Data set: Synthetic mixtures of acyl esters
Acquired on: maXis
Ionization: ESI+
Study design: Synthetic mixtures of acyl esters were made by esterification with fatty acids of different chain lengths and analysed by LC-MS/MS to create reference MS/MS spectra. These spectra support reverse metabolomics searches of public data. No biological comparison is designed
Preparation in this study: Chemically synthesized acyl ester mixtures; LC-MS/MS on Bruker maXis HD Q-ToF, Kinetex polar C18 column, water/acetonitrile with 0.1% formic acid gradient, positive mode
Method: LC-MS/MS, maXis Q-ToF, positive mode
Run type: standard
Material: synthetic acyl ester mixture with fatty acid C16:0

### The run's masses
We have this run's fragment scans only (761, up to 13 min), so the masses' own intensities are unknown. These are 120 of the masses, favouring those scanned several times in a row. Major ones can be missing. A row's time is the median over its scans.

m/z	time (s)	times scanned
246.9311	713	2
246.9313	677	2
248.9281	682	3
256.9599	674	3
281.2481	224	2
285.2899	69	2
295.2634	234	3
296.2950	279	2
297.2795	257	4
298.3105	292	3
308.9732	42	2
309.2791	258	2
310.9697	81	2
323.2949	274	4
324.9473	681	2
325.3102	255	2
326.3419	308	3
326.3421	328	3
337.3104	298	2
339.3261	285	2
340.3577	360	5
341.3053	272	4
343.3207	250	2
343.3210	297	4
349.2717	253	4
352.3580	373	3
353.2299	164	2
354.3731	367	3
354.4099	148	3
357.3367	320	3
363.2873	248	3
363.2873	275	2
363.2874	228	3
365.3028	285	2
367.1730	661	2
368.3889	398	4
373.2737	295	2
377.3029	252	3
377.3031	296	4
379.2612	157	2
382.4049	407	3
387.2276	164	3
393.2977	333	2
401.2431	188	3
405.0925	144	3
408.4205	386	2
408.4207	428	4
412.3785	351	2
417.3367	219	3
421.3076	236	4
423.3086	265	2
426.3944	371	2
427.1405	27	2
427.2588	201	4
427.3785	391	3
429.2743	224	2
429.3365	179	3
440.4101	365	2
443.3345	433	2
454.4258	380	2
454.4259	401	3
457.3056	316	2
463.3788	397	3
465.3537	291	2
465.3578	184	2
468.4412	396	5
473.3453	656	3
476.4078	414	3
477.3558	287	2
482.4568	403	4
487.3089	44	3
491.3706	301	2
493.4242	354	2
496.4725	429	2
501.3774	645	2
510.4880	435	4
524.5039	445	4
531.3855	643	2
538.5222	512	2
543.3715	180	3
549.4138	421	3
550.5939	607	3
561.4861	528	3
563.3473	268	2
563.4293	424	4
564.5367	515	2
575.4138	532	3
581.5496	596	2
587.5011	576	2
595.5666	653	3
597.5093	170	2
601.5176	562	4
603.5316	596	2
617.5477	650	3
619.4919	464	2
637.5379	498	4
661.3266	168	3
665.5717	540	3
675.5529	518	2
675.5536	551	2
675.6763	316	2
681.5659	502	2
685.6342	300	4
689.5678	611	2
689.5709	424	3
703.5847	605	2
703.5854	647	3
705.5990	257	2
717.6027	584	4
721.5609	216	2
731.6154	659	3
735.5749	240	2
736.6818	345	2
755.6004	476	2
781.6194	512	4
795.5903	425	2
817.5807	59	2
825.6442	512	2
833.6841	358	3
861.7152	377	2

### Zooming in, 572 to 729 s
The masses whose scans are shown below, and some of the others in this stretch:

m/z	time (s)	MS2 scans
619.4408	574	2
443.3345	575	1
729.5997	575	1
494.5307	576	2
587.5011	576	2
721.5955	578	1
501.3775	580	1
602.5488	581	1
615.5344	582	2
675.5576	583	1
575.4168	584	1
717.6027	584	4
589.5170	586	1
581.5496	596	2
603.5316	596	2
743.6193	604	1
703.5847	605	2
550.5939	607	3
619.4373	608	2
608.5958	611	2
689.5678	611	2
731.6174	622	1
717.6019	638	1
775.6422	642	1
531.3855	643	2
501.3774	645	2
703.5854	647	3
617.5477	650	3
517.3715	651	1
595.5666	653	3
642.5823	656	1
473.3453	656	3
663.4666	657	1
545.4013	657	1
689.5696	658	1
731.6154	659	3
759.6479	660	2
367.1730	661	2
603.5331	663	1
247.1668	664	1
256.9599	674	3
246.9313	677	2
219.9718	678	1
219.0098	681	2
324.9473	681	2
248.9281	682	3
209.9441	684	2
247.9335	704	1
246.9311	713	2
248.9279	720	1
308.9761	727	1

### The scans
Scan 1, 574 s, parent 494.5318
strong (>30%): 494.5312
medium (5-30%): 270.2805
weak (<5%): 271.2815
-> Tentative composition C33H68NO+. A better scan would help confirm this.

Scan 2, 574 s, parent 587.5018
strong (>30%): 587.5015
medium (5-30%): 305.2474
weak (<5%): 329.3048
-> The ion is C36H68NaO4+. A better scan would help confirm this. Confidence 0.91.
Annotated peaks:
587.5015 C36H68NaO4+ precursor
329.3048 C20H41O3+
305.2474 C20H33O2+

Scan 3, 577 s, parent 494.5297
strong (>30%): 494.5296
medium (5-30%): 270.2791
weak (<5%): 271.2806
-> Ion C33H68NO+, likely [M+H]+ of C33H67NO; structure open. Confidence 0.95.
Chance of each structure for C33H67NO [M+H]+:
0.18 CCCCCCCCCCCCCCCCNC(=O)CCCCCCCCCCCCCCCC (in silico)
0.82 other
Annotated peaks:
494.5296 C33H68NO+ precursor
270.2791 C17H36NO+

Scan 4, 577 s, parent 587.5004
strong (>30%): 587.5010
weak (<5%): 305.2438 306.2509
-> Tentative composition C36H68NaO4+. Confidence 0.66.
Annotated peaks:
587.5010 C36H68NaO4+ precursor
305.2438 C18H34NaO2+

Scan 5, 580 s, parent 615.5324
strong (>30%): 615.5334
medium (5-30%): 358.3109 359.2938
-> The ion is C38H72NaO4+. Another ion of the same compound would help confirm this.

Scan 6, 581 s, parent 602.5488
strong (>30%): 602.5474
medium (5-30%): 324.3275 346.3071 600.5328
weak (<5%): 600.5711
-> Tentative composition C37H73NNaO3+.

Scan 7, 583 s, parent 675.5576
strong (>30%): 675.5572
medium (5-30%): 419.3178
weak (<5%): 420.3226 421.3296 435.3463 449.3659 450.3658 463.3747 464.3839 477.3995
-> Tentative composition C42H75O6+. A better scan would help confirm this.

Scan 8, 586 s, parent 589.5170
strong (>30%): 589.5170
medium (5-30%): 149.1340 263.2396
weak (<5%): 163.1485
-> Tentative composition C36H70NaO4+.

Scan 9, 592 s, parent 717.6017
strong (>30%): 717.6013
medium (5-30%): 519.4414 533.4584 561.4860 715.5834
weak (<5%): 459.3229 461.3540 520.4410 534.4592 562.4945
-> Tentative composition C43H82NaO6+. A better scan would help confirm this.

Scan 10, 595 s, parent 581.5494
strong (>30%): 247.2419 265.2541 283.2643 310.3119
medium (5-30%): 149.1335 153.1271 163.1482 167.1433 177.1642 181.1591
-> Level 2: C37H72O4 | [M+H]+ | CCCCCCCCCCCCCCCCCCCC(OC(=O)CCCCCCCCCCCCCCC)C(=O)O Chain, branch and double-bond positions are not determined.
Annotated peaks:
247.2419 C18H31+
181.1591 C12H21O+
177.1642 C13H21+
167.1433 C11H19O+
163.1482 C12H19+
153.1271 C10H17O+

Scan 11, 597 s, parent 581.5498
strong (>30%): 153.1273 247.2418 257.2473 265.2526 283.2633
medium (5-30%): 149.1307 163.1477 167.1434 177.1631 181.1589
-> The ion is C37H73O4+. Confidence 1.00. Class: Fatty Acyls.
Annotated peaks:
283.2633 C18H35O2+
265.2526 C18H33O+
257.2473 C16H33O2+
247.2418 C18H31+
181.1589 C12H21O+
177.1631 C13H21+
167.1434 C11H19O+
163.1477 C12H19+
153.1273 C10H17O+

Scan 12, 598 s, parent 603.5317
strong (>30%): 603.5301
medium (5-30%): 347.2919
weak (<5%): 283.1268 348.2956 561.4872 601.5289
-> Comes out with scan 10, and the two masses fit one molecule, C37H72O4, as [M+H]+ there and [M+Na]+ here. Without that clue: [M+Na]+ of C37H72O4; a weak lead is 2-icosanoyloxyheptadecanoic acid, CCCCCCCCCCCCCCCCCCCC(=O)OC(CCCCCCCCCCCCCCC)C(=O)O or something close to it. Confidence 0.51. Class: Fatty Acyls. Another ion of the same compound would help confirm this.
Annotated peaks:
603.5301 C37H72NaO4+ precursor
347.2919 C21H40NaO2+

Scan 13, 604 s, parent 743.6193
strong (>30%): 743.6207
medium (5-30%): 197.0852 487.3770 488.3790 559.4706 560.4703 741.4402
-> Tentative composition C47H83O6+. Confidence 0.86.
Chance of each structure for C47H82O6 [M+H]+:
0.24 CCCCCCCCCCCCCCCC(=O)OCC(COC(=O)CCCCCCCCCCCCCCC)OCc1ccc(C(=O)C(C)(C)C)cc1
0.12 CCCCCCCCCCCCCCCC(=O)OCC(COCc1ccc(C(=O)C(C)(C)C)cc1)OC(=O)CCCCCCCCCCCCCCC
0.64 other
Annotated peaks:
743.6207 C47H83O6+ precursor
559.4706 C36H63O4+
487.3770 C31H51O4+

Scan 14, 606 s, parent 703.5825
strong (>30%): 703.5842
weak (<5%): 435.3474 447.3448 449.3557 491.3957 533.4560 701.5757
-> Tentative composition C42H80NaO6+.

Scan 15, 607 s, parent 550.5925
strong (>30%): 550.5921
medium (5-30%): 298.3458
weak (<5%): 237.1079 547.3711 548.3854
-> The ion is C37H76NO+.

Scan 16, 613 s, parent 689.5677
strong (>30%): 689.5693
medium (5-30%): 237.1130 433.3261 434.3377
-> Tentative composition C41H78NaO6+. A better scan would help confirm this.

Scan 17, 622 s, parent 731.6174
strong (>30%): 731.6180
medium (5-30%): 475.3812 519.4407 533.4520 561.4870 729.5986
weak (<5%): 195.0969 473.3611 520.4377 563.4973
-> Tentative composition C44H84NaO6+.

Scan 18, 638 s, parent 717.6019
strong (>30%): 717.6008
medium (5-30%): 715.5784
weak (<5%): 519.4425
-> The ion is C43H82NaO6+. A better scan would help confirm this.

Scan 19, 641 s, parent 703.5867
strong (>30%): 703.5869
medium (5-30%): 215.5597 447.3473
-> Tentative composition C42H80NaO6+. A better scan would help confirm this.

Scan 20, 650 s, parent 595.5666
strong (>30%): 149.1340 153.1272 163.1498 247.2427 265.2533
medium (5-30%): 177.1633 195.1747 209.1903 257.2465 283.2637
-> The ion is C38H75O4+. Confidence 1.00. Class: Fatty Acyls.
Annotated peaks:
283.2637 C18H35O2+
265.2533 C18H33O+
257.2465 C16H33O2+
247.2427 C18H31+
209.1903 C14H25O+
195.1747 C13H23O+
177.1633 C13H21+
153.1272 C10H17O+

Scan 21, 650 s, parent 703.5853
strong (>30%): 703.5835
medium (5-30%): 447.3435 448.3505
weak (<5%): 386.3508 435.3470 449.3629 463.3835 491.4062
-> Ion C42H80NaO6+, likely [M+Na]+ of C42H80O6; structure open. Confidence 0.88. Class: Glycerolipids.
Annotated peaks:
703.5835 C42H80NaO6+ precursor
491.4062 C29H56NaO4+
449.3629 C28H49O4+
447.3435 C26H48NaO4+
435.3470 C27H47O4+

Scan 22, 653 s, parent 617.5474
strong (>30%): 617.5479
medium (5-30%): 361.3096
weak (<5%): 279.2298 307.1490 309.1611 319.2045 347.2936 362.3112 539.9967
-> Tentative composition C38H74NaO4+. A better scan would help confirm this.

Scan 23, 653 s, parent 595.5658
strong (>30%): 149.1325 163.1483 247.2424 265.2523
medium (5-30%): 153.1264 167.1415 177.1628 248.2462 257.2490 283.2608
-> [M+H]+ of C38H74O4; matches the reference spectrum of C(CCCCCCCCCCCC)CCCC(=O)OC(CCCCCCCCCCCCCCCCCCC)C(=O)O. The spectrum does not place double bonds or branches.
Annotated peaks:
265.2523 C18H33O+
247.2424 C18H31+
177.1628 C13H21+
163.1483 C12H19+
153.1264 C10H17O+
149.1325 C11H17+

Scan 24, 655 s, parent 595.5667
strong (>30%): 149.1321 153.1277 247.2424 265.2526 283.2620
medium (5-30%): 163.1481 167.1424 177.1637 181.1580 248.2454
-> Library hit: C(CCCCCC)CCCCCCCCCC(=O)OC(CCCCCCCCCCCCCCCCCCC)C(=O)O; C38H74O4; [M+H]+. The spectrum does not place double bonds or branches.
Annotated peaks:
283.2620 C18H35O2+
265.2526 C18H33O+
247.2424 C18H31+
181.1580 C12H21O+
177.1637 C13H21+
167.1424 C11H19O+
163.1481 C12H19+
153.1277 C10H17O+
149.1321 C11H17+

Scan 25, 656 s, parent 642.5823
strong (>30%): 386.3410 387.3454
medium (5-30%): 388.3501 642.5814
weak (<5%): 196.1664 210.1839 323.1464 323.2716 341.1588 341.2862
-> Tentative composition C42H76NO3+. Confidence 0.71.
Annotated peaks:
642.5814 C42H76NO3+ precursor
386.3410 C26H44NO+

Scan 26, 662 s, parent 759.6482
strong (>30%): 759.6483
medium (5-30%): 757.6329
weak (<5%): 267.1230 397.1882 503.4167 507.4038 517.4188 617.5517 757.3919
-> Tentative composition C46H88NaO6+. A better scan would help confirm this.

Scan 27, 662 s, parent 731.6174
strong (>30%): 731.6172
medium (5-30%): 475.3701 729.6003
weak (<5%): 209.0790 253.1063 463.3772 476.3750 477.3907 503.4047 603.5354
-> The ion is C44H84NaO6+.

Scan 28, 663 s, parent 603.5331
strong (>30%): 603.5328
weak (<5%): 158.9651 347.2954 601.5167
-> Tentative composition C37H72NaO4+.

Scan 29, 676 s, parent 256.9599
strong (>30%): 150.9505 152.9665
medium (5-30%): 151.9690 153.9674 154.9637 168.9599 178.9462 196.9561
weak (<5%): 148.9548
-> Likely inorganic or metal-containing ion. Confidence 0.80.

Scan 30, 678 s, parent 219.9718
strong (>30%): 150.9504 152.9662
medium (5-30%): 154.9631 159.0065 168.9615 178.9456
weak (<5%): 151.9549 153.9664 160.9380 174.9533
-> Likely inorganic or metal-containing ion. Confidence 0.80.

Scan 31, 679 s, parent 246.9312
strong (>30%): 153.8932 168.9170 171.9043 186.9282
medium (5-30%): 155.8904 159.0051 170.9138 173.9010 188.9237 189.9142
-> Likely inorganic or metal-containing ion. Confidence 0.80.

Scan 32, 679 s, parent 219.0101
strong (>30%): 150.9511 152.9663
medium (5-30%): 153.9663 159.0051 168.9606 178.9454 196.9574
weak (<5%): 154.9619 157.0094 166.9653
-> Likely inorganic or metal-containing ion. Confidence 0.80.

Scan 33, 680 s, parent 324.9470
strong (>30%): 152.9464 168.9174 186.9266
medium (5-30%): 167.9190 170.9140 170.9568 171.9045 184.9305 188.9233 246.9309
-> Likely inorganic or metal-containing ion. Confidence 0.80.

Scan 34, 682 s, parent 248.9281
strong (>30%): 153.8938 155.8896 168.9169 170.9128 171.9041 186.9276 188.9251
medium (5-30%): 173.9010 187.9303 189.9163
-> Likely inorganic or metal-containing ion. Confidence 0.80.

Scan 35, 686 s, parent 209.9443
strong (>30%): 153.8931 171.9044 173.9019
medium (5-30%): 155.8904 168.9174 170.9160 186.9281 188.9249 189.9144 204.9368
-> Likely inorganic or metal-containing ion. Confidence 0.80.

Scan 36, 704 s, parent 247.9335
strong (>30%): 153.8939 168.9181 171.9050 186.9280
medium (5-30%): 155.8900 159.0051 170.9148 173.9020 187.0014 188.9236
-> Likely inorganic or metal-containing ion. Confidence 0.80.

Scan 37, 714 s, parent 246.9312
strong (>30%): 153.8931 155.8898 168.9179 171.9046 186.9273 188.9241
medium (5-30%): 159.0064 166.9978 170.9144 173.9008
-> Likely inorganic or metal-containing ion. Confidence 0.80.

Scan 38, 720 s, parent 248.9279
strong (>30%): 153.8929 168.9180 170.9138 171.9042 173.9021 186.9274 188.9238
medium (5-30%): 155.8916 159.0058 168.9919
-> Likely inorganic or metal-containing ion. Confidence 0.80.

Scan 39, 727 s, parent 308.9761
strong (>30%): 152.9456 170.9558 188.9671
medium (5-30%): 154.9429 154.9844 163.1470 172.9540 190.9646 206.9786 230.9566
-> Likely inorganic or metal-containing ion. Confidence 0.80.

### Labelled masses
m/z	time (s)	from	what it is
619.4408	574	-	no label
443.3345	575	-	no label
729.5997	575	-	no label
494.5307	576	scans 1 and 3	probably C33H67NO [M+H]+
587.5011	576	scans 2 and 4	probably C36H68NaO4+
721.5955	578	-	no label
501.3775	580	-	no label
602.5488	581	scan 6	tentatively C37H73NNaO3+
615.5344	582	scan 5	probably C38H72NaO4+
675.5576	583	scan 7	tentatively C42H75O6+
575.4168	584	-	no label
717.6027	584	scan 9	tentatively C43H82NaO6+
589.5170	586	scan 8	tentatively C36H70NaO4+
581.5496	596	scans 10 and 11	putatively CCCCCCCCCCCCCCCCCCCC(OC(=O)CCCCCCCCCCCCCCC)C(=O)O or an isomer, C37H72O4 [M+H]+
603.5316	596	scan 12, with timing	tentatively 2-icosanoyloxyheptadecanoic acid or an isomer, C37H72O4 [M+Na]+, though it may just be [M+Na]+ of the molecule that gives 581.5496 (C37H72O4)
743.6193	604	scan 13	tentatively C47H83O6+
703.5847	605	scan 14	tentatively C42H80NaO6+
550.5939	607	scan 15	probably C37H76NO+
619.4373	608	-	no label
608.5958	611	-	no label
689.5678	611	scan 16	tentatively C41H78NaO6+
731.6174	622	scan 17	tentatively C44H84NaO6+
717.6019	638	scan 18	probably C43H82NaO6+
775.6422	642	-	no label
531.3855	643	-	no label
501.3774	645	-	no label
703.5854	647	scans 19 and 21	probably C42H80O6 [M+Na]+
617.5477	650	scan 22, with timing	probably [M+Na]+ of the molecule that gives 595.5666 (C38H74O4)
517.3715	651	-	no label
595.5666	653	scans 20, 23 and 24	putatively CCCCCCCCCCCCCCCCCCCC(OC(=O)CCCCCCCCCCCCCCCC)C(=O)O or an isomer, C38H74O4 [M+H]+
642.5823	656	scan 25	tentatively C42H76NO3+
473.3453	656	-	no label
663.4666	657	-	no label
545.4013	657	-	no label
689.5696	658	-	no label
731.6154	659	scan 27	probably C44H84NaO6+
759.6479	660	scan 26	tentatively C46H88NaO6+
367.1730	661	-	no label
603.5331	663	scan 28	tentatively C37H72NaO4+
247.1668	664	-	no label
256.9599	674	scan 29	probably an inorganic or metal-containing ion
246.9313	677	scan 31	probably an inorganic or metal-containing ion
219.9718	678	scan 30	probably an inorganic or metal-containing ion
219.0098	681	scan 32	probably an inorganic or metal-containing ion
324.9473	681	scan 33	probably an inorganic or metal-containing ion
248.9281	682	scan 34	probably an inorganic or metal-containing ion
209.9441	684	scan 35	probably an inorganic or metal-containing ion
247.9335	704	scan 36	probably an inorganic or metal-containing ion
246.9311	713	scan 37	probably an inorganic or metal-containing ion
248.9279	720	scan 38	probably an inorganic or metal-containing ion
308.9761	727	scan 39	probably an inorganic or metal-containing ion

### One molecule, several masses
- At 653 s, 2 masses probably come from one molecule, putatively CCCCCCCCCCCCCCCCCCCC(OC(=O)CCCCCCCCCCCCCCCC)C(=O)O or an isomer (C38H74O4): 595.5666 [M+H]+ and 617.5477 [M+Na]+.